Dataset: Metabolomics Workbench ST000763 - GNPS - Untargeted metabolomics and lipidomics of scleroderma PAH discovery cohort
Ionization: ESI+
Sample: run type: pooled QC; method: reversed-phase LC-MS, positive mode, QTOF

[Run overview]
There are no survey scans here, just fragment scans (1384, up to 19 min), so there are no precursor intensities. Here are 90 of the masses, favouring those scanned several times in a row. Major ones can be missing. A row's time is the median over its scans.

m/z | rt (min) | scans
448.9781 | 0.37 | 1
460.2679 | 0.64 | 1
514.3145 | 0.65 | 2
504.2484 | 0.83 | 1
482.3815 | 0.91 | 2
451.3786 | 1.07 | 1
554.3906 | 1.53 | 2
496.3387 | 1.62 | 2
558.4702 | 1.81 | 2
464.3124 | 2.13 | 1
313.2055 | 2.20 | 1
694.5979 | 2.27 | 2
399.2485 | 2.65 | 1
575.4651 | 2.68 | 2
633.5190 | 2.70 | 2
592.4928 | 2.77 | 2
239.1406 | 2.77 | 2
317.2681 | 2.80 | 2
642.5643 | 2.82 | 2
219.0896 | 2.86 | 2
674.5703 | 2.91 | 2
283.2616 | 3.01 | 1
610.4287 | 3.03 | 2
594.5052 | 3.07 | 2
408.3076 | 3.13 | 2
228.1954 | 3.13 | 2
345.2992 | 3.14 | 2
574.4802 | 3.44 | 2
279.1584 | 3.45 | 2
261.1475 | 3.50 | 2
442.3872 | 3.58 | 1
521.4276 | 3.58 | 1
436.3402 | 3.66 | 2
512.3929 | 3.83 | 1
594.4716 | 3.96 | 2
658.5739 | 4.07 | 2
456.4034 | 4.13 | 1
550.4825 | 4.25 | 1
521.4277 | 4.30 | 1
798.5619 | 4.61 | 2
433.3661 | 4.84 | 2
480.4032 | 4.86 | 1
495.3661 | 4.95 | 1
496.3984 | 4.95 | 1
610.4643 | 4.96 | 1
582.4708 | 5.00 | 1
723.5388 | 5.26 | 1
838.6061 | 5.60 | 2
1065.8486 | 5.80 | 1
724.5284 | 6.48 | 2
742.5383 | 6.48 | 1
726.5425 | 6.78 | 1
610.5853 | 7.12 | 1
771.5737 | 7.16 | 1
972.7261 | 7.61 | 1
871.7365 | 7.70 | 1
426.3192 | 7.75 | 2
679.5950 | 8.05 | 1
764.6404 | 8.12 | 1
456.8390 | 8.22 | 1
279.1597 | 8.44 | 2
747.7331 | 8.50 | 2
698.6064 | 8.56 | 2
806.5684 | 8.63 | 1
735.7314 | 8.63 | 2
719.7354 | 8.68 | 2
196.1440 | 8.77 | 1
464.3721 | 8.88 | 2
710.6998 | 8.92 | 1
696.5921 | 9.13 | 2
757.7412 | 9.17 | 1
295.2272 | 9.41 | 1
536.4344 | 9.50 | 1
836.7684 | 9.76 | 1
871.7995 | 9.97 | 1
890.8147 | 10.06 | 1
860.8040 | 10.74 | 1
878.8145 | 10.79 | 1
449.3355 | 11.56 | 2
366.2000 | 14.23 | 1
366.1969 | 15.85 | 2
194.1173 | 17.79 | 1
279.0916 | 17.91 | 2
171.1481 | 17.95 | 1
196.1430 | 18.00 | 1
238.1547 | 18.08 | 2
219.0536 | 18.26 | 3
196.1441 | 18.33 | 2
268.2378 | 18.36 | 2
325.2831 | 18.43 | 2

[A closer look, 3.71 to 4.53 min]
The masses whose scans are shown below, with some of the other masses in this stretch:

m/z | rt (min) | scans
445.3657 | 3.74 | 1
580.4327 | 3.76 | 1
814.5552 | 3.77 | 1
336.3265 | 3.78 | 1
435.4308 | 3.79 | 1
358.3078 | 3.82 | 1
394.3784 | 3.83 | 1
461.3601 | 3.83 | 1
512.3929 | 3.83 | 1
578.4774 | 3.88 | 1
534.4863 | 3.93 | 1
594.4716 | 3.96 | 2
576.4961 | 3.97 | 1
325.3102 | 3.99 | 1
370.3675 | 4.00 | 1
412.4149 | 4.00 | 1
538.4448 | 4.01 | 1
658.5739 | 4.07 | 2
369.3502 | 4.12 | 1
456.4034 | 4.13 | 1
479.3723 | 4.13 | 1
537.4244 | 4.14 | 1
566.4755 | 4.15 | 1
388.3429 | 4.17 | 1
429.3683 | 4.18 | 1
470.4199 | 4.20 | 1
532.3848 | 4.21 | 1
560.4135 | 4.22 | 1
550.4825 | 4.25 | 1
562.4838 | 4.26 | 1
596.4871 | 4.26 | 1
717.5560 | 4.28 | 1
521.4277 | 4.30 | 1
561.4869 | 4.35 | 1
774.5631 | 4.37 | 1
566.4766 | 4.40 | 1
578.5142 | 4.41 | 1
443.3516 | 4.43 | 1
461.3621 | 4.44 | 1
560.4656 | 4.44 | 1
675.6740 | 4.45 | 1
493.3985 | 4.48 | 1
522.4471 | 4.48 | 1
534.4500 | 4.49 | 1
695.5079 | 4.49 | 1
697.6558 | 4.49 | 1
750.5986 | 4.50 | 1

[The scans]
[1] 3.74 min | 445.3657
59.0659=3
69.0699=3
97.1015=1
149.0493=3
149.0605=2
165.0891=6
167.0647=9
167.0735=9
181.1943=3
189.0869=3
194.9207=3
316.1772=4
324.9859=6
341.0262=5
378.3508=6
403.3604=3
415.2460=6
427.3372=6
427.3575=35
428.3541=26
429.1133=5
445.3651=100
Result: Tentative composition C29H49O3+.

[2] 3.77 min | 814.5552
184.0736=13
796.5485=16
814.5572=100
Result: C44H81NO10P+; most likely C44H80NO10P as [M+H]+. No structure assigned.
Annotated peaks: 184.0736 = C5H15NO4P+; 796.5485 = C44H79NO9P+ (loss of H2O); 814.5572 = C44H81NO10P+ precursor

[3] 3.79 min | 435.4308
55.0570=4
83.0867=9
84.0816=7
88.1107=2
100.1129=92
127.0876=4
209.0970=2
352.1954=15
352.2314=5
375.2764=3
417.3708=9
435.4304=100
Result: Tentative composition C28H55N2O+. This scan alone may not settle the call.
Annotated peaks: 83.0867 = C6H11+; 84.0816 = C5H10N+; 100.1129 = C6H14N+; 127.0876 = C6H11N2O+; 435.4304 = C28H55N2O+ precursor

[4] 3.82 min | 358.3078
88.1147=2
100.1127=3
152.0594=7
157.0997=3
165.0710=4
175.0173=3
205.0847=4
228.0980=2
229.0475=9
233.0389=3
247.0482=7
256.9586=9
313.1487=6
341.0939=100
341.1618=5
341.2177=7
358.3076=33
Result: Composition C22H41NNaO+; not identified further. Another ion of the same compound would help confirm this. Much of the strong signal is not assigned to this ion.

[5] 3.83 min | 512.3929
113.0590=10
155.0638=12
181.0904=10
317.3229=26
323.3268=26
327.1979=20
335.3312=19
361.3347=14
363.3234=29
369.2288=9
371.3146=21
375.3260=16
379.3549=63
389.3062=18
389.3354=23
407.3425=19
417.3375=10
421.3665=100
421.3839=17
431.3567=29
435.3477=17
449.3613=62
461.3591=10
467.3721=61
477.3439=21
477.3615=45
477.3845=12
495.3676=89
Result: C29H54NO6+; most likely C29H50O6 as [M+NH4]+. No structure assigned. This scan alone may not settle the call.
Annotated peaks: 113.0590 = C6H9O2+; 335.3312 = C23H43O+ (loss of C6H11NO5); 361.3347 = C24H43NO+•; 369.2288 = C20H33O6+ (loss of C9H21N); 371.3146 = C22H43O4+ (loss of C7H11NO2); 375.3260 = C25H43O2+ (loss of C4H11NO4); 379.3549 = C25H47O2+ (loss of C4H7NO4); 407.3425 = C25H45NO3+•; 417.3375 = C27H45O3+; 421.3665 = C27H49O3+ (loss of C2H5NO3); 435.3477 = C27H47O4+ (loss of C2H7NO2); 449.3613 = C28H49O4+ (loss of CH5NO2); 467.3721 = C28H51O5+ (loss of CH3NO); 477.3845 = C29H51NO4+•; 495.3676 = C29H51O6+ (loss of NH3)

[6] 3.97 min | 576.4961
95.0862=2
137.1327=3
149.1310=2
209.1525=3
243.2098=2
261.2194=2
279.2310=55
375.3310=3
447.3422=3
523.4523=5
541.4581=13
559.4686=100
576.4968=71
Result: Losses from the precursor: NH3 to 559.4686, H2O + NH3 to 541.4581. Ranked ion formulas (unconfirmed): C34H67NNaO4+ 0.22. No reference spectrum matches.

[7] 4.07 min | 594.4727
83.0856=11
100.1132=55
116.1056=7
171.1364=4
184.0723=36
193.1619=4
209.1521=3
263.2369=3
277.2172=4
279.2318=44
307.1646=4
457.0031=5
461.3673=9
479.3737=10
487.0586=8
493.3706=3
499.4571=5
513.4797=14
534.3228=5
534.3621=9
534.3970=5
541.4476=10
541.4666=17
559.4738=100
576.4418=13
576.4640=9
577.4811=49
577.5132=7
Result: Small ions: 100.1132 C6H14N+, 83.0856 C6H11+. No confident formula. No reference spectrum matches.

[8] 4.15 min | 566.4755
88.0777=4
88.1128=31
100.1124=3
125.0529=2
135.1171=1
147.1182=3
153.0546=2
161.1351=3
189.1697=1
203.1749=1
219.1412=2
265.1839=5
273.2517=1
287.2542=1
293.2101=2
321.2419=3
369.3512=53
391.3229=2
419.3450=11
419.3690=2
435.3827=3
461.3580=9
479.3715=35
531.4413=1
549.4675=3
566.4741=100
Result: Small ions: 100.1124 C6H14N+, 88.1128 C5H14N+. No confident formula. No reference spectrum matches.

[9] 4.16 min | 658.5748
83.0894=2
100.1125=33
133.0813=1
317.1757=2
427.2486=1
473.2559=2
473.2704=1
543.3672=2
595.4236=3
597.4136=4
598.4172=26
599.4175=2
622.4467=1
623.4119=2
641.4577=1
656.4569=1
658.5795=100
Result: Tentative composition C42H76NO4+. This scan alone may not settle the call.
Annotated peaks: 317.1757 = C19H25O4+; 658.5795 = C42H76NO4+ precursor

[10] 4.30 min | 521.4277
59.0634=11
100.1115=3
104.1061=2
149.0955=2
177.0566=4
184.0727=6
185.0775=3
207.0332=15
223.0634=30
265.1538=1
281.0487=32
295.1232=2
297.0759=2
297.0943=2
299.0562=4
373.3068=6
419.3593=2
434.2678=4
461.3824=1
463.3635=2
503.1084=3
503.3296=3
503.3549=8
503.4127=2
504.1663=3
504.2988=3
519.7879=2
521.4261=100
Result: Small ions: 104.1061 C5H14NO+, 100.1115 C6H14N+. No confident formula. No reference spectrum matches.

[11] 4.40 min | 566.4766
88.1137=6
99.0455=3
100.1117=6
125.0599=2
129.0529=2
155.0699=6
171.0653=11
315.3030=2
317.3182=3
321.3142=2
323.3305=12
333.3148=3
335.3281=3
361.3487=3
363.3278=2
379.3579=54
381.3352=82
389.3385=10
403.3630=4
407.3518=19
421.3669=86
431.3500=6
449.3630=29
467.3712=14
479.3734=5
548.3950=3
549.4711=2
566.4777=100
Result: Tentative composition C34H64NO5+.
Annotated peaks: 100.1117 = C6H14N+; 155.0699 = C8H11O3+; 171.0653 = C8H11O4+; 323.3305 = C22H43O+; 379.3579 = C25H47O2+ (loss of C9H17NO3); 381.3352 = C24H45O3+ (loss of C10H19NO2); 407.3518 = C26H47O3+ (loss of C8H17NO2); 421.3669 = C27H49O3+ (loss of C7H15NO2); 449.3630 = C28H49O4+ (loss of C6H15NO); 467.3712 = C28H51O5+ (loss of C6H13N); 479.3734 = C29H51O5+ (loss of C5H13N); 566.4777 = C34H64NO5+ precursor

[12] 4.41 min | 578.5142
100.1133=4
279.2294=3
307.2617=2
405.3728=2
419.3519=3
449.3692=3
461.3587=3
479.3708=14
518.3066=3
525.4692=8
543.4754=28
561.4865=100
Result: C36H68NO4+; most likely C36H64O4 as [M+NH4]+. No structure assigned. Likely class: Fatty Acyls.
Annotated peaks: 525.4692 = C36H61O2+ (loss of 2 H2O + NH3); 543.4754 = C36H63O3+ (loss of H2O + NH3); 561.4865 = C36H65O4+ (loss of NH3)

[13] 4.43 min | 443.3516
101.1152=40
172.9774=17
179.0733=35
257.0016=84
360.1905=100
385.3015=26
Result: Tentative composition C29H47O3+. This scan alone may not settle the call.

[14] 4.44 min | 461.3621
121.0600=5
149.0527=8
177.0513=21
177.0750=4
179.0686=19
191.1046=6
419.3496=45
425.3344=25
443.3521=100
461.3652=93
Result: Composition C29H49O4+; not identified further. This scan alone may not settle the call.
Annotated peaks: 419.3496 = C27H47O3+ (loss of C2H2O); 443.3521 = C29H47O3+ (loss of H2O); 461.3652 = C29H49O4+ precursor
Possible structures for C29H48O4 [M+H]+ (probability): Cc1c(C)c2c(c(C(=O)O)c1O)CCC(C)(CCCC(C)CCCC(C)CCCC(C)C)O2 (0.25); Cc1c(O)c(C)c(C(=O)O)c2c1CCC(C)(CCCC(C)CCCC(C)CCCC(C)C)O2 (0.21); Cc1c(O)c(C(=O)O)c(C)c2c1CCC(C)(CCCC(C)CCCC(C)CCCC(C)C)O2 (in silico) (0.04); CCCCCCCCCCCCCCCCC1(C)CCc2c(c(C)c(C)c(O)c2C(=O)O)O1 (0.03); not listed (0.47)

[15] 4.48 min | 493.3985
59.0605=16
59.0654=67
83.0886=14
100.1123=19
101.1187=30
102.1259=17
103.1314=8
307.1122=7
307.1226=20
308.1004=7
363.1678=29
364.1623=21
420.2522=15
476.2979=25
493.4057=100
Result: Small ions: 100.1123 C6H14N+, 59.0605 C2H7N2+. No confident formula. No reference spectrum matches.

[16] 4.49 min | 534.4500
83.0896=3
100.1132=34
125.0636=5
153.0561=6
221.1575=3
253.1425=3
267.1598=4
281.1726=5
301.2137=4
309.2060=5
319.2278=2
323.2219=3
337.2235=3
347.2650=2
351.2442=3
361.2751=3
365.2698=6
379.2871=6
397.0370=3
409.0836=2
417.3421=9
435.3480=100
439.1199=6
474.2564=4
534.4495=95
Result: Ranked ion formulas (unconfirmed): C33H60NO4+ 0.75. Under C33H60NO4+: assigned ions: 435.3480 C27H47O4+, 379.2871 C23H39O4+, 365.2698 C22H37O4+, 309.2060 C18H29O4+. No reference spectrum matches.

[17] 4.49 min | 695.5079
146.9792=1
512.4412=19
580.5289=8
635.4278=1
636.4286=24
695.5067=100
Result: Composition C37H73N2NaO6P+; not identified further.

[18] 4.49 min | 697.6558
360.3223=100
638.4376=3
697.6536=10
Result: Tentative composition C44H86N2NaO2+.
Annotated peaks: 360.3223 = C22H43NNaO+; 697.6536 = C44H86N2NaO2+ precursor

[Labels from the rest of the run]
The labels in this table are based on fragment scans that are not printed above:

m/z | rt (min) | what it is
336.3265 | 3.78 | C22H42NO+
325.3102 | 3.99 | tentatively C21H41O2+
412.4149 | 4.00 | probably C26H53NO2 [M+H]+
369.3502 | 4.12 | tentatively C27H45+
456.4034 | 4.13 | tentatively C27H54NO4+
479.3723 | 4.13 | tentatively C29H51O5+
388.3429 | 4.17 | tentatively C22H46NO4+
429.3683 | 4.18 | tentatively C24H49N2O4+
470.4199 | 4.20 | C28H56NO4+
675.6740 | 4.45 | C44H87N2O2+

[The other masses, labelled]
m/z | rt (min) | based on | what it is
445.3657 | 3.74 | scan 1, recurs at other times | tentatively C29H49O3+ (perhaps background, or a peak's tail)
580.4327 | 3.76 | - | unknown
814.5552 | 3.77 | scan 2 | probably C44H80NO10P [M+H]+
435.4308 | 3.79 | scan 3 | tentatively C28H55N2O+
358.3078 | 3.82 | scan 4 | probably C22H41NNaO+ (the spectrum may be mixed)
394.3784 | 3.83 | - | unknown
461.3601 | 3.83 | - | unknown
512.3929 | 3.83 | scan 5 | probably C29H50O6 [M+NH4]+
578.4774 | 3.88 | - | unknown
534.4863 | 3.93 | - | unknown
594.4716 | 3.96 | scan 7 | unknown
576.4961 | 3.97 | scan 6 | unknown
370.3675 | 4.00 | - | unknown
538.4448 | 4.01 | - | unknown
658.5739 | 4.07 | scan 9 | tentatively C42H76NO4+
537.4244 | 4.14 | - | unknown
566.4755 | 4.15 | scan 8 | unknown
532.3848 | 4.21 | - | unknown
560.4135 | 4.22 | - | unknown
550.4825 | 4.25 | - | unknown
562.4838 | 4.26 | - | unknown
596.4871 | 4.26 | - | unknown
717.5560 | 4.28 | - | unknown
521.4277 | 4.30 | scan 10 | unknown
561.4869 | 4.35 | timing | probably [M+H]+ of the molecule that gives 578.5142 (C36H64O4)
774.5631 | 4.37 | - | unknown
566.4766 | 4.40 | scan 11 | tentatively C34H64NO5+
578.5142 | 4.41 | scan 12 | probably C36H64O4 [M+NH4]+
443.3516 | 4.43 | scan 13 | tentatively C29H47O3+
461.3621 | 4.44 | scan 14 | probably C29H49O4+
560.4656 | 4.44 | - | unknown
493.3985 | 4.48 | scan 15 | unknown
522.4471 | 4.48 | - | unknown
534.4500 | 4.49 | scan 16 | unknown
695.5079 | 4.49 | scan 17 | probably C37H73N2NaO6P+
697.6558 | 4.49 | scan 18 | tentatively C44H86N2NaO2+
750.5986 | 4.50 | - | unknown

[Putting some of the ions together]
- At 4.41 min, 2 masses probably come from one molecule, C36H64O4: 578.5142 [M+NH4]+ and 561.4869 [M+H]+.